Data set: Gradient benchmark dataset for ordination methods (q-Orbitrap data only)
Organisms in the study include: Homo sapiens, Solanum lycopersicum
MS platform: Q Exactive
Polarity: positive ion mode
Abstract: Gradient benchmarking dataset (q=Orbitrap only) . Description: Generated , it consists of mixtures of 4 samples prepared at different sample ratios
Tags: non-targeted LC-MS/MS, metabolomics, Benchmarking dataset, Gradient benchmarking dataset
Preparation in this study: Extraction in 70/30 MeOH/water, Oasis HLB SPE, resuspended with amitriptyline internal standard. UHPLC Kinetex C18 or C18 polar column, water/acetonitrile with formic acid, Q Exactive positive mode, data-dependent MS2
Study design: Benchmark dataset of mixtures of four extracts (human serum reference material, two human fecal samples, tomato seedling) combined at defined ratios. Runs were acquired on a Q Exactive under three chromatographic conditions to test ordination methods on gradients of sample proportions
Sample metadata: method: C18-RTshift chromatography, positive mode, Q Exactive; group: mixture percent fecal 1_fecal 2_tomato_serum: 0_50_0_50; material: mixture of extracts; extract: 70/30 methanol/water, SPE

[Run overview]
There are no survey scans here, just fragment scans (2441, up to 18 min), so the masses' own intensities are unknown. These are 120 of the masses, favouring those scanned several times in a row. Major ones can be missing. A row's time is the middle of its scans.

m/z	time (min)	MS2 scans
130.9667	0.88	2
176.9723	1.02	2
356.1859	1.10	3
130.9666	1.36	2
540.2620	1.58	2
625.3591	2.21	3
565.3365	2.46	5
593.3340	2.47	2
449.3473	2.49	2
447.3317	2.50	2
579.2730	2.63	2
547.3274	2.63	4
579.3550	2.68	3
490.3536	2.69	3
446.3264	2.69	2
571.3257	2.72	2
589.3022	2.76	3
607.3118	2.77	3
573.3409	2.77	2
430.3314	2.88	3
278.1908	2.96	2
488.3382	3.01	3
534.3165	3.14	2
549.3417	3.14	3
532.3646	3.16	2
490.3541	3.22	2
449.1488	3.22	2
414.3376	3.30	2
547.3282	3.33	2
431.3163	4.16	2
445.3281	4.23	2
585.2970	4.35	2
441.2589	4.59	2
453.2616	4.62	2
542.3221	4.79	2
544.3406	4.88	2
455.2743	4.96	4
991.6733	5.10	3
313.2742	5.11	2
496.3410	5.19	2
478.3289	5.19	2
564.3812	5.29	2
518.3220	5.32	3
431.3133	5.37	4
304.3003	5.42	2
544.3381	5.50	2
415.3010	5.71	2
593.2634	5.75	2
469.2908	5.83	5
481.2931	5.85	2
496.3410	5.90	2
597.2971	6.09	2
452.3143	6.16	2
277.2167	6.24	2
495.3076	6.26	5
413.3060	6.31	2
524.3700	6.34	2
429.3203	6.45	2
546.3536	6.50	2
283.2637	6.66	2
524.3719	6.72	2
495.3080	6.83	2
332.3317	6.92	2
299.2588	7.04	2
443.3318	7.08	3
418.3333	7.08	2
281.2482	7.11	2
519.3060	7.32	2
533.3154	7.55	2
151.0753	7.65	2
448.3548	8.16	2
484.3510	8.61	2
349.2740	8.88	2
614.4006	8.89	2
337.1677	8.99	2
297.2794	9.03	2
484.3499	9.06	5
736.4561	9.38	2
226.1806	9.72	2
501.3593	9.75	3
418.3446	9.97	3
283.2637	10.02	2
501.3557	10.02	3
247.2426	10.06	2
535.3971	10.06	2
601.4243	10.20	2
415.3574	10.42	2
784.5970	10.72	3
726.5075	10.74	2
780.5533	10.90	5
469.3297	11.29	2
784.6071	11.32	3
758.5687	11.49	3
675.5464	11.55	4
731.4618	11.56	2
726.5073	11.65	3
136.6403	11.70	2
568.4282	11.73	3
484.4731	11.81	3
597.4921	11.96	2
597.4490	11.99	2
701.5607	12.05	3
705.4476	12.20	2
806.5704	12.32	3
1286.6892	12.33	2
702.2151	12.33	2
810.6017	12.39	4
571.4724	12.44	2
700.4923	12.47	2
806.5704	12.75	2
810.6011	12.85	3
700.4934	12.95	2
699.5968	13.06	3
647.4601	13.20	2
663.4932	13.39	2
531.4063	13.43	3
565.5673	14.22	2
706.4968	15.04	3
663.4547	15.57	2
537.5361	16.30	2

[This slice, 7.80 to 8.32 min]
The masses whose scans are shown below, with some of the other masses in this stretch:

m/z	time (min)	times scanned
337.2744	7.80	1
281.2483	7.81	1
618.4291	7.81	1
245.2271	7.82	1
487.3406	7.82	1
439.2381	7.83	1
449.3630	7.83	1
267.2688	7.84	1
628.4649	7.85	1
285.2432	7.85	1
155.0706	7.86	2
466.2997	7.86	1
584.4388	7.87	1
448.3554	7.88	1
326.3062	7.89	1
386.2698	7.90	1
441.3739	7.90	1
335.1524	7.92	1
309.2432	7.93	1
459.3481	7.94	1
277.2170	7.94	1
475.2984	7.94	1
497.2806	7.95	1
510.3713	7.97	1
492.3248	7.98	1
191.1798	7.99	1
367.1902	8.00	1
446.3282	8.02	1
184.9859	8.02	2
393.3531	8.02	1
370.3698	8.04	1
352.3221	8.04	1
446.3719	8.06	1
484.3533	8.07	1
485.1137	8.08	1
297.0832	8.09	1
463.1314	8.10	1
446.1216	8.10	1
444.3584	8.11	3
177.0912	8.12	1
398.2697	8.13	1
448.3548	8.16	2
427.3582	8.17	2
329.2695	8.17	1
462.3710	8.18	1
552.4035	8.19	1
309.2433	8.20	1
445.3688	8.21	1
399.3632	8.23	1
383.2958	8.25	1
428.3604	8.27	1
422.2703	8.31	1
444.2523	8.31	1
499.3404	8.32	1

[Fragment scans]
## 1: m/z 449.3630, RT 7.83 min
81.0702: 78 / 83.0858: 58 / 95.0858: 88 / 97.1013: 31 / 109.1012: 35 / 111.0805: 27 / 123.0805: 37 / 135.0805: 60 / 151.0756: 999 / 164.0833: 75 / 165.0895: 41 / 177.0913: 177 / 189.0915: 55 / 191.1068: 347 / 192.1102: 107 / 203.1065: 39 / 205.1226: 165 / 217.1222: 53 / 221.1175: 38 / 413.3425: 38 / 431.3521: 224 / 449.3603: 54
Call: Composition C28H49O4+; not identified further.
Peaks:
  449.3603 C28H49O4+ precursor
  431.3521 C28H47O3+ (loss of H2O)
  217.1222 C14H17O2+
  205.1226 C13H17O2+
  191.1068 C12H15O2+
  189.0915 C12H13O2+
  177.0913 C11H13O2+
  151.0756 C9H11O2+
  135.0805 C9H11O+
  95.0858 C7H11+
  83.0858 C6H11+
  81.0702 C6H9+

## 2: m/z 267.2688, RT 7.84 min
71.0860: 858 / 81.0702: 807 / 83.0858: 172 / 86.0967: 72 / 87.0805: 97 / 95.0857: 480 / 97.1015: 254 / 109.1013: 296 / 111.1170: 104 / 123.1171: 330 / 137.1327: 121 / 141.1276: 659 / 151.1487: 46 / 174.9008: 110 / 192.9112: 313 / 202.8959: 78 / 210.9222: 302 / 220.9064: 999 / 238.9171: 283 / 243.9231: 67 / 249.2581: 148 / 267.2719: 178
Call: C18H35O+; most likely C18H34O as [M+H]+. No structure assigned.
Peaks:
  249.2581 C18H33+ (loss of H2O)
  151.1487 C11H19+
  141.1276 C9H17O+
  137.1327 C10H17+
  123.1171 C9H15+
  111.1170 C8H15+
  109.1013 C8H13+
  97.1015 C7H13+
  95.0857 C7H11+
  87.0805 C5H11O+
  83.0858 C6H11+
  81.0702 C6H9+
  71.0860 C5H11+

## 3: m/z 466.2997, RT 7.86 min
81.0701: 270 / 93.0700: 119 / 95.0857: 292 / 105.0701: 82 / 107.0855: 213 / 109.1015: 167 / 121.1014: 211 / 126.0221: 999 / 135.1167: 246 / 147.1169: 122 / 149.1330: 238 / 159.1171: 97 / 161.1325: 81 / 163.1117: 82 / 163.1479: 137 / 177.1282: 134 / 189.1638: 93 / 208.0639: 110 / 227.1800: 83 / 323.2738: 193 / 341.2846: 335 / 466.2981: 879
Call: Level 2: Taurolithocholic acid | C26H45NO5S | [M+H-H2O]+ | C12(C)CCC(O)CC1CCC1C2CCC2(C)C(C(C)CCC(O)=NCCS(=O)(=O)O)CCC12 The isomer (((7b)-7-hydroxy-24-oxocholan-24-yl)amino)ethanesulfonic acid (CC(CCC(=O)NCCS(=O)(=O)O)C1CCC2C3C(O)CC4CCCCC4(C)C3CCC12C) fits about as well.
Peaks:
  466.2981 C26H44NO4S+ precursor
  341.2846 C24H37O+
  323.2738 C24H35+
  227.1800 C17H23+
  208.0639 C7H14NO4S+
  189.1638 C14H21+
  177.1282 C12H17O+
  163.1479 C12H19+
  163.1117 C11H15O+
  161.1325 C12H17+
  159.1171 C12H15+
  149.1330 C11H17+
  147.1169 C11H15+
  135.1167 C10H15+
  126.0221 C2H8NO3S+
  109.1015 C8H13+
  107.0855 C8H11+
  105.0701 C8H9+
  95.0857 C7H11+
  93.0700 C7H9+
  81.0701 C6H9+

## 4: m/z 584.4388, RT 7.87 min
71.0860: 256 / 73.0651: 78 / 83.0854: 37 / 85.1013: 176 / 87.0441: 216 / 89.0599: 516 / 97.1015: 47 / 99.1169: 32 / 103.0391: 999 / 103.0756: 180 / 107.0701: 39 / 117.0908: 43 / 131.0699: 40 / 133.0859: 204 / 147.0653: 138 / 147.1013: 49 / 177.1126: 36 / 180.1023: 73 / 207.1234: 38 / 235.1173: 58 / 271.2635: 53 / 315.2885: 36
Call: C29H62NO10+; most likely C29H58O10 as [M+NH4]+. No structure assigned. Class: Carboxylic acids and derivatives.
Peaks:
  271.2635 C17H35O2+
  235.1173 C10H19O6+
  180.1023 C10H14NO2+
  147.1013 C7H15O3+
  147.0653 C6H11O4+
  133.0859 C6H13O3+
  131.0699 C6H11O3+
  117.0908 C6H13O2+
  103.0756 C5H11O2+
  103.0391 C4H7O3+
  97.1015 C7H13+
  89.0599 C4H9O2+
  87.0441 C4H7O2+
  85.1013 C6H13+
  73.0651 C4H9O+
  71.0860 C5H11+
Possible structures for C29H58O10 [M+NH4]+ (probability):
  CCCCCCCCCCCCCOCCOCCOCCOCCOCCOCCOCCOCC(=O)O 50%
  other 50%

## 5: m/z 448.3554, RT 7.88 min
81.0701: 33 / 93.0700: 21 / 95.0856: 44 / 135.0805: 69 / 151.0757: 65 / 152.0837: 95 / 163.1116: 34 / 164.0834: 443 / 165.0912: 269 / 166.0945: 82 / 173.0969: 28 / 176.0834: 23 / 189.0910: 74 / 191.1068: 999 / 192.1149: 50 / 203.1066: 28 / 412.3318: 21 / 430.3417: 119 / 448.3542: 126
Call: Tentative formulas, best first: C24H51NO4P+, score 0.51; C26H46N3O3+, score 0.11. The first would be C24H50NO4P as [M+H]+. Under C24H51NO4P+: fragment formulas: 135.0805 C9H11O+, 95.0856 C7H11+.

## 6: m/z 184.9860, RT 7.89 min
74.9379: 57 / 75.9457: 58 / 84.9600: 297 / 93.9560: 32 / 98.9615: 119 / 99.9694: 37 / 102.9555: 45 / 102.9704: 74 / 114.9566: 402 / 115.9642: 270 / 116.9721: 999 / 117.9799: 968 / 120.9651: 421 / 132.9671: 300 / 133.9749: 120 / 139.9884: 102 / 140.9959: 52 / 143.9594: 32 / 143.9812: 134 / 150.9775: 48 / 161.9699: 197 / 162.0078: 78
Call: Reads as inorganic or metal-containing ion.

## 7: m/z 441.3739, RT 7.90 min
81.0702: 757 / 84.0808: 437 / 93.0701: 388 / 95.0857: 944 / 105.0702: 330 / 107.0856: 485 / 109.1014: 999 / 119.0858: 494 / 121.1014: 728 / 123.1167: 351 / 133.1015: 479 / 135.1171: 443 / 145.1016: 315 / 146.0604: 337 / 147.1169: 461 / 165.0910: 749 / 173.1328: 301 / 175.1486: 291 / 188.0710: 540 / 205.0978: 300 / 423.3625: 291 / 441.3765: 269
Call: Precursor loses H2O to 423.3625. Small ions: 173.1328 C13H17+, 147.1169 C11H15+, 145.1016 C11H13+, 135.1171 C10H15+, 133.1015 C10H13+, 123.1167 C9H15+, 119.0858 C9H11+, 109.1014 C8H13+, 107.0856 C8H11+, 105.0702 C8H9+, 95.0857 C7H11+, 93.0701 C7H9+, 84.0808 C5H10N+, 81.0702 C6H9+.

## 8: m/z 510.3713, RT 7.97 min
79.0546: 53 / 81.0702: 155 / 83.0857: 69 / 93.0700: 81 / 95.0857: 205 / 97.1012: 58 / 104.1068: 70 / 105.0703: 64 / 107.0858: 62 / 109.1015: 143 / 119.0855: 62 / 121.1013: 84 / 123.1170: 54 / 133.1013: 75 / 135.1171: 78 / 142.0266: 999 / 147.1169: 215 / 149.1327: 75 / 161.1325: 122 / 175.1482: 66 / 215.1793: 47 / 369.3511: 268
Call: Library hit: CC(CCCC(C)C)C1CCC2C3CC=C4CC(OP(=O)(O)OCCN)CCC4(C)C3CCC12C; C29H52NO4P; [M+H]+. No standard was run, so an isomer is possible.
Peaks:
  369.3511 C27H45+ from *C1CCC2(C)C(=CCC3C2CCC2(C)C(C(C)CCCC(C)C)CCC32)C1
  215.1793 C16H23+
  175.1482 C13H19+
  161.1325 C12H17+
  149.1327 C11H17+
  147.1169 C11H15+
  142.0266 C2H9NO4P+
  135.1171 C10H15+
  133.1013 C10H13+
  123.1170 C9H15+
  119.0855 C9H11+
  109.1015 C8H13+
  107.0858 C8H11+
  105.0703 C8H9+
  97.1012 C7H13+
  95.0857 C7H11+
  93.0700 C7H9+
  83.0857 C6H11+
  81.0702 C6H9+
  79.0546 C6H7+

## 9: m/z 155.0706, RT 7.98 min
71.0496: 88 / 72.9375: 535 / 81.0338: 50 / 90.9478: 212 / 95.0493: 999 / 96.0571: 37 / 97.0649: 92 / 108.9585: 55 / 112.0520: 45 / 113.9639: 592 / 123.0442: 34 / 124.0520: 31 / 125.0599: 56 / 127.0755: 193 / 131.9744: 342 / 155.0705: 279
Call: Composition C8H11O3+; not identified further. Some main peaks are unassigned, so the spectrum may be mixed.

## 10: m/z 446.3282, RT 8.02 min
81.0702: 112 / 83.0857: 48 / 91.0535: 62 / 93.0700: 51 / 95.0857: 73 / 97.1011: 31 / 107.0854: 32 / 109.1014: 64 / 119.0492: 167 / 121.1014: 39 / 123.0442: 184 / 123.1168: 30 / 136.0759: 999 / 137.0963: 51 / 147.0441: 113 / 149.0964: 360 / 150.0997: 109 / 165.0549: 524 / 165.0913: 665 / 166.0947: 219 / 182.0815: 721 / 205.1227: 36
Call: Composition C27H44NO4+; not identified further. Class: Carboxylic acids and derivatives.
Peaks:
  182.0815 C9H12NO3+
  165.0913 C10H13O2+
  165.0549 C9H9O3+
  149.0964 C10H13O+
  147.0441 C9H7O2+
  137.0963 C9H13O+
  136.0759 C8H10NO+
  123.0442 C7H7O2+
  119.0492 C8H7O+
  109.1014 C8H13+
  95.0857 C7H11+
  93.0700 C7H9+
  91.0535 C7H7+
  83.0857 C6H11+
  81.0702 C6H9+

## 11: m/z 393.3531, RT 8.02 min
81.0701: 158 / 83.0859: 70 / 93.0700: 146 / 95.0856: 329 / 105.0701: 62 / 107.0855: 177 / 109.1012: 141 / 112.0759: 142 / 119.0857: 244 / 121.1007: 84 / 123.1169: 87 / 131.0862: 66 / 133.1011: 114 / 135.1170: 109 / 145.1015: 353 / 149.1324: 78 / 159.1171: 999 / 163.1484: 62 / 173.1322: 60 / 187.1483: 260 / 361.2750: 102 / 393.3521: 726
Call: Tentative composition C29H45+.
Peaks:
  393.3521 C29H45+ precursor
  187.1483 C14H19+
  173.1322 C13H17+
  163.1484 C12H19+
  159.1171 C12H15+
  149.1324 C11H17+
  145.1015 C11H13+
  135.1170 C10H15+
  133.1011 C10H13+
  131.0862 C10H11+
  123.1169 C9H15+
  119.0857 C9H11+
  109.1012 C8H13+
  107.0855 C8H11+
  105.0701 C8H9+
  95.0856 C7H11+
  93.0700 C7H9+
  83.0859 C6H11+
  81.0701 C6H9+
Possible structures for C29H44 [M+H]+ (probability):
  Cc1ccc2c(c1C)CCC1C2(C)CCC2C3(C)CCCC(C)(C)C3CCC12C 12%
  other 88%

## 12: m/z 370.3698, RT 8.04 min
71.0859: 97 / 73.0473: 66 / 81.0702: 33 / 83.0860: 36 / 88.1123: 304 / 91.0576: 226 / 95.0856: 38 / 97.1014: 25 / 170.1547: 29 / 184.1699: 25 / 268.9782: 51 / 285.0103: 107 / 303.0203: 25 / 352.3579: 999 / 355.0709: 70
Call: Tentative composition C23H48NO2+.
Peaks:
  352.3579 C23H46NO+ (loss of H2O)
  88.1123 C5H14N+
  71.0859 C5H11+

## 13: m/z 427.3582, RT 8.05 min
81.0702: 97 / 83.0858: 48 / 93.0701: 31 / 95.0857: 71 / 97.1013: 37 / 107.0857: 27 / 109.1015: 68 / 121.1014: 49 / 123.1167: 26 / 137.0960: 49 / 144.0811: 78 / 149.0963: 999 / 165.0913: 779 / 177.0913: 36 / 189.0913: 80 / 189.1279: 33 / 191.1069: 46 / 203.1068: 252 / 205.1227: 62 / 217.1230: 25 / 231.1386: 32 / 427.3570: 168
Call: Composition C29H47O2+; not identified further. Class: Prenol lipids.
Peaks:
  427.3570 C29H47O2+ precursor
  205.1227 C13H17O2+
  203.1068 C13H15O2+
  191.1069 C12H15O2+
  189.0913 C12H13O2+
  165.0913 C10H13O2+
  149.0963 C10H13O+
  137.0960 C9H13O+
  109.1015 C8H13+
  95.0857 C7H11+
  83.0858 C6H11+
  81.0702 C6H9+

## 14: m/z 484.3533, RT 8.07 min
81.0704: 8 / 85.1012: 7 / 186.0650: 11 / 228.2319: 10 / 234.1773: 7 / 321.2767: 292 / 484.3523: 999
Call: Tentative formulas, best first: C25H52NNaO4P+, score 0.09.

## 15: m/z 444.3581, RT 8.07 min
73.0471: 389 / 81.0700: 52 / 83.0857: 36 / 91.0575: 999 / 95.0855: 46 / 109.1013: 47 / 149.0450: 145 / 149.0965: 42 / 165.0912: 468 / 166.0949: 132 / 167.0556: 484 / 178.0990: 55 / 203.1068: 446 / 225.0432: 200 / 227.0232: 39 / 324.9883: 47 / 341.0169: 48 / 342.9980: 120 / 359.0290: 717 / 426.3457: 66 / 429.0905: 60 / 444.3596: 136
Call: Small ions: 149.0450 C5H9O5+, 81.0700 C6H9+.

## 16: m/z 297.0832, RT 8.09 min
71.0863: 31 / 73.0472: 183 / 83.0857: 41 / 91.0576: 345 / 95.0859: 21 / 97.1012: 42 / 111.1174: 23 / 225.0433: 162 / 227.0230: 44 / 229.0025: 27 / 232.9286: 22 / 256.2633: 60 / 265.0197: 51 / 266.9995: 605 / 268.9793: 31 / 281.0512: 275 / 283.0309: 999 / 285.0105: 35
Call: Reads as iron adduct ion (FeC10H25O4S+).

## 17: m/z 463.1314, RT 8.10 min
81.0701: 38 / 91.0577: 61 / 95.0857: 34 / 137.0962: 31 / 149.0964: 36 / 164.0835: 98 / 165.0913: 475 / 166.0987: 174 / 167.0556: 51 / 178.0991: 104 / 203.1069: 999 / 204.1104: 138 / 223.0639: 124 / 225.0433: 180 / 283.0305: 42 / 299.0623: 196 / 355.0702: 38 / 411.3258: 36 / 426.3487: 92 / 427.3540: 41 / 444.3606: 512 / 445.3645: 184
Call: Reads as siloxane background ion.

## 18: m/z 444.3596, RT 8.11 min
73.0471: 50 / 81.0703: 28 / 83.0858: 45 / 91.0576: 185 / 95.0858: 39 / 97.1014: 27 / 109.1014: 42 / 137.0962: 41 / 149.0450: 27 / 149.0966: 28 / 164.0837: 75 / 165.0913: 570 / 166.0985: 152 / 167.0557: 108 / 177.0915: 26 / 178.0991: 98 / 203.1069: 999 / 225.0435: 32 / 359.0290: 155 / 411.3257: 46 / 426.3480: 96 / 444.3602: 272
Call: Tentative formulas, best first: C27H46N3O2+, score 0.85. The first would be C27H45N3O2 as [M+H]+. Under C27H46N3O2+: fragment formulas: 426.3480 C27H44N3O+, 203.1069 C13H15O2+, 166.0985 C8H12N3O+, 165.0913 C10H13O2+, 137.0962 C9H13O+, 109.1014 C8H13+, 83.0858 C6H11+.

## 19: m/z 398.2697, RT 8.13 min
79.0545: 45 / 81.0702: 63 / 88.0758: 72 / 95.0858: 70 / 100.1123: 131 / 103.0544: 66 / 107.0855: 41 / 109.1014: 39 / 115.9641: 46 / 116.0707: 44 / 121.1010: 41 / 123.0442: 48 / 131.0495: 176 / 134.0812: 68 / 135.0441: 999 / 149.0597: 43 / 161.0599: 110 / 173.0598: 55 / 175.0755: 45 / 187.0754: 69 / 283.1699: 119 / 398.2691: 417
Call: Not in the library, but it fragments like guineensine (CC(C)CNC(=O)C=CC=CCCCCCCC=Cc1ccc2c(c1)OCO2) offset by +14.0157 = +CH2. 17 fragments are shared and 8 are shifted. So [M+H]+ of C25H35NO3. Likely change: one more CH2 (methylated form or homolog). The formula is firmer than the structure.
Peaks:
  398.2691 C25H36NO3+ precursor
  283.1699 C19H23O2+
  187.0754 C12H11O2+
  175.0755 C11H11O2+
  173.0598 C11H9O2+
  161.0599 C10H9O2+
  149.0597 C9H9O2+
  135.0441 C8H7O2+
  131.0495 C9H7O+
  123.0442 C7H7O2+
  109.1014 C8H13+
  107.0855 C8H11+
  103.0544 C8H7+
  100.1123 C6H14N+
  95.0858 C7H11+
  81.0702 C6H9+
  79.0545 C6H7+

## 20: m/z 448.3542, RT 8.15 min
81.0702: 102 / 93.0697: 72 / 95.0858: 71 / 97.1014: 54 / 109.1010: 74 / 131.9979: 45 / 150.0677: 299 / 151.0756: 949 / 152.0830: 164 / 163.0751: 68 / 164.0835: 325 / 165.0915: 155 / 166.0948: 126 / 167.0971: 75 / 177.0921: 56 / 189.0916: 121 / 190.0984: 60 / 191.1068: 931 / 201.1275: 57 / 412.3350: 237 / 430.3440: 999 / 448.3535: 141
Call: Formula only (level 4): C26H45N3O3, [M+H]+.
Peaks:
  448.3535 C26H46N3O3+ precursor
  430.3440 C26H44N3O2+ (loss of H2O)
  201.1275 C14H17O+
  191.1068 C12H15O2+
  190.0984 C10H12N3O+
  189.0916 C12H13O2+
  177.0921 C11H13O2+
  165.0915 C10H13O2+
  164.0835 C10H12O2+•
  163.0751 C10H11O2+
  152.0830 C7H10N3O+
  151.0756 C9H11O2+
  150.0677 C9H10O2+•
  109.1010 C8H13+
  97.1014 C7H13+
  95.0858 C7H11+
  93.0697 C7H9+
  81.0702 C6H9+

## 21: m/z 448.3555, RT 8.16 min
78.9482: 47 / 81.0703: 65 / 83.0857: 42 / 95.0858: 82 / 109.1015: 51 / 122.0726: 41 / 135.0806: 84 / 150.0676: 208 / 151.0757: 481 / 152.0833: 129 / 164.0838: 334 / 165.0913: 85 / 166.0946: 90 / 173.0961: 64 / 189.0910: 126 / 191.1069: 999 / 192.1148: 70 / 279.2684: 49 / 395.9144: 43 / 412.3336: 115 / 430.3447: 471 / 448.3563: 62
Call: Tentative formulas, best first: C24H51NO4P+, score 0.56; C26H46N3O3+, score 0.14. The first would be C24H50NO4P as [M+H]+. Under C24H51NO4P+: fragments: 430.3447 C24H49NO3P+, 279.2684 C19H35O+, 173.0961 C12H13O+, 135.0806 C9H11O+, 109.1015 C8H13+, 95.0858 C7H11+, 83.0857 C6H11+, 81.0703 C6H9+. Precursor loses H2O to 430.3447, 2 H2O to 412.3336.

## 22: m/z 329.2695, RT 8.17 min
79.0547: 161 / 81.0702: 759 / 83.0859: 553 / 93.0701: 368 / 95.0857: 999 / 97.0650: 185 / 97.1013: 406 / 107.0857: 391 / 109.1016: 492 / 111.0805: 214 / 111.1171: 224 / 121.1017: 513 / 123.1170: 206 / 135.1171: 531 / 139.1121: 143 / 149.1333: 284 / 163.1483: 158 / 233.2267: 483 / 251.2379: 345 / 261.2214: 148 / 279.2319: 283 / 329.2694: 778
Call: C19H37O4+; most likely C19H36O4 as [M+H]+. No structure assigned.
Peaks:
  329.2694 C19H37O4+ precursor
  279.2319 C18H31O2+
  261.2214 C18H29O+
  251.2379 C17H31O+ (loss of C2H6O3)
  233.2267 C17H29+
  163.1483 C12H19+
  149.1333 C11H17+
  139.1121 C9H15O+
  135.1171 C10H15+
  123.1170 C9H15+
  111.1171 C8H15+
  111.0805 C7H11O+
  109.1016 C8H13+
  107.0857 C8H11+
  97.1013 C7H13+
  97.0650 C6H9O+
  95.0857 C7H11+
  93.0701 C7H9+
  83.0859 C6H11+
  81.0702 C6H9+
  79.0547 C6H7+
Possible structures for C19H36O4 [M+H]+ (probability):
  Nonadecandioic acid, O=C(O)CCCCCCCCCCCCCCCCCC(=O)O 12%
  18-methoxy-18-oxooctadecanoic acid, COC(=O)CCCCCCCCCCCCCCCCC(=O)O 7%
  other 81%

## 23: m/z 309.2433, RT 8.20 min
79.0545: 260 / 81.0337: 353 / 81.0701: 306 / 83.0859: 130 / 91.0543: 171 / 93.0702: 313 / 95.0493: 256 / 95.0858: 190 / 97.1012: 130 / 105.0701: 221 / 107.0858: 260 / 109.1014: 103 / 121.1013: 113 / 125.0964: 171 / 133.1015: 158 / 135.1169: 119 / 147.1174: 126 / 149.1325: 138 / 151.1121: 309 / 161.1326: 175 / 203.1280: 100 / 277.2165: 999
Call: Probably FA 18:3;O methyl ester, C19H32O3, as [M+H]+.
Peaks:
  277.2165 C18H29O2+ (loss of CH4O)
  161.1326 C12H17+
  151.1121 C10H15O+
  149.1325 C11H17+
  147.1174 C11H15+
  135.1169 C10H15+
  133.1015 C10H13+
  125.0964 C8H13O+
  109.1014 C8H13+
  107.0858 C8H11+
  105.0701 C8H9+
  97.1012 C7H13+
  95.0858 C7H11+
  95.0493 C6H7O+
  93.0702 C7H9+
  91.0543 C7H7+
  83.0859 C6H11+
  81.0701 C6H9+
  81.0337 C5H5O+
  79.0545 C6H7+

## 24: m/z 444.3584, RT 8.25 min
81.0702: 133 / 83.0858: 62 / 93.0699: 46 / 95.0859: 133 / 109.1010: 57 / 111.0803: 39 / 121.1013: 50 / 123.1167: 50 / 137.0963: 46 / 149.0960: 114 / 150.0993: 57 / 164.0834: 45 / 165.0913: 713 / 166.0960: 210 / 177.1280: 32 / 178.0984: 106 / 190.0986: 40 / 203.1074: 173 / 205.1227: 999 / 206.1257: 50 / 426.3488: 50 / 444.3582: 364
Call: Tentative formulas, best first: C27H46N3O2+, score 0.23. Small ions: 165.0913 C10H13O2+, 149.0960 C10H13O+, 123.1167 C9H15+, 109.1010 C8H13+, 95.0859 C7H11+, 83.0858 C6H11+, 81.0702 C6H9+.

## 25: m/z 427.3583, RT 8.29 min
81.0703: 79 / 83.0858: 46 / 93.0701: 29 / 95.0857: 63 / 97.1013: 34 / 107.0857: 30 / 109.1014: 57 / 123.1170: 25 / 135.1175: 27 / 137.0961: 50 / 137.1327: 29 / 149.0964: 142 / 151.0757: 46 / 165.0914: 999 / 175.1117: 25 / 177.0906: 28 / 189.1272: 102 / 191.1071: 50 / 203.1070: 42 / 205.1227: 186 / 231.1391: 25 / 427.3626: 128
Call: Composition C29H47O2+; not identified further. Class: Prenol lipids.
Peaks:
  427.3626 C29H47O2+ precursor
  205.1227 C13H17O2+
  203.1070 C13H15O2+
  191.1071 C12H15O2+
  189.1272 C13H17O+
  165.0914 C10H13O2+
  151.0757 C9H11O2+
  149.0964 C10H13O+
  137.0961 C9H13O+
  109.1014 C8H13+
  95.0857 C7H11+
  83.0858 C6H11+
  81.0703 C6H9+

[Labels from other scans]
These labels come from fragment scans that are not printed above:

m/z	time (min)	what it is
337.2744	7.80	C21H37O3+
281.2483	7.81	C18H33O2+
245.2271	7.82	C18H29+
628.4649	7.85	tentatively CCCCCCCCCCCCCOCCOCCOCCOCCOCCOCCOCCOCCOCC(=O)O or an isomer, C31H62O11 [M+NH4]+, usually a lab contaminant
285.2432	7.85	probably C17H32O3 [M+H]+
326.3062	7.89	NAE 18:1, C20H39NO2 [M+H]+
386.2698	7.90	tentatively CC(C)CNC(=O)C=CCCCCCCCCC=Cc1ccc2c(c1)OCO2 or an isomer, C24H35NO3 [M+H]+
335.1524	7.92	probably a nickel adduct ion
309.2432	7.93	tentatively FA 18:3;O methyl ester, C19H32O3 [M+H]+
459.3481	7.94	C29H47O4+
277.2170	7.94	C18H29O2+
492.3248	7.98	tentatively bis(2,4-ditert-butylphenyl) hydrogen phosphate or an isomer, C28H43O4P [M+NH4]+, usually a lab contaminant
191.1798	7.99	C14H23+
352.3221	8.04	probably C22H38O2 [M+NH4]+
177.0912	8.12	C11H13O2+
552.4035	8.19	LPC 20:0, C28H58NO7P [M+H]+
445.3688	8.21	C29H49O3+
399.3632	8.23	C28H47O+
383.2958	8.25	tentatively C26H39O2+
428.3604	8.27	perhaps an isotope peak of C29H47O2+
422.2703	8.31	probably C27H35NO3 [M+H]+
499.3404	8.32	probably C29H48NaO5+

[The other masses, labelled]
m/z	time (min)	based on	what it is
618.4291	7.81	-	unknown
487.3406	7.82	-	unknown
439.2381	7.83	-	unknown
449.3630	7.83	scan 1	C28H49O4+
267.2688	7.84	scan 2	probably C18H34O [M+H]+
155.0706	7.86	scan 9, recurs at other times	probably C8H11O3+ (the spectrum may be mixed) (perhaps background, or a peak's tail)
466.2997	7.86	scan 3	putatively Taurolithocholic acid or an isomer, C26H45NO5S [M+H-H2O]+
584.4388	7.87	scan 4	probably C29H58O10 [M+NH4]+
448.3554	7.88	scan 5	unknown
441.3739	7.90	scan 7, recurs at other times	unknown (perhaps background, or a peak's tail)
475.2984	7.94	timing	probably [M+H]+ of the molecule that gives 492.3248 (C28H43O4P), usually a lab contaminant
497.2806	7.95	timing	probably [M+Na]+ of the molecule that gives 492.3248 (C28H43O4P), usually a lab contaminant
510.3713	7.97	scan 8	putatively CC(C)CCCC(C)C1CCC2C3CC=C4CC(OP(=O)(O)OCCN)CCC4(C)C3CCC12C, C29H52NO4P [M+H]+
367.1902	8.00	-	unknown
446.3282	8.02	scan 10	C27H44NO4+
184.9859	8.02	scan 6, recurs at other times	probably an inorganic or metal-containing ion (perhaps background, or a peak's tail)
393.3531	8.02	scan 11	tentatively C29H45+
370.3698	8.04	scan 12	tentatively C23H48NO2+
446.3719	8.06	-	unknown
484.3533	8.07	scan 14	unknown
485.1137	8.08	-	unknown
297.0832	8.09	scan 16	probably an iron adduct ion
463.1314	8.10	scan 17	probably a siloxane background ion
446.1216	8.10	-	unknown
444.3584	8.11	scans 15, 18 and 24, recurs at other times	unknown (perhaps background, or a peak's tail)
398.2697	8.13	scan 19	probably C25H35NO3 [M+H]+
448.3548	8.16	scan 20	probably C26H45N3O3 [M+H]+
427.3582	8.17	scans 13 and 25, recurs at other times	C29H47O2+ (perhaps background, or a peak's tail)
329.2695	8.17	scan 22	probably C19H36O4 [M+H]+
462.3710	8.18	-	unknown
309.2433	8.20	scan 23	likely FA 18:3;O methyl ester, C19H32O3 [M+H]+
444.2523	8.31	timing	probably [M+Na]+ of the molecule that gives 422.2703 (C27H35NO3)

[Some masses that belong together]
- At 7.98 min, 3 masses probably come from one molecule, tentatively bis(2,4-ditert-butylphenyl) hydrogen phosphate or an isomer (C28H43O4P), usually a lab contaminant: 492.3248 [M+NH4]+, 475.2984 [M+H]+ and 497.2806 [M+Na]+.
- At 8.31 min, 2 masses probably come from one molecule, C27H35NO3: 422.2703 [M+H]+ and 444.2523 [M+Na]+.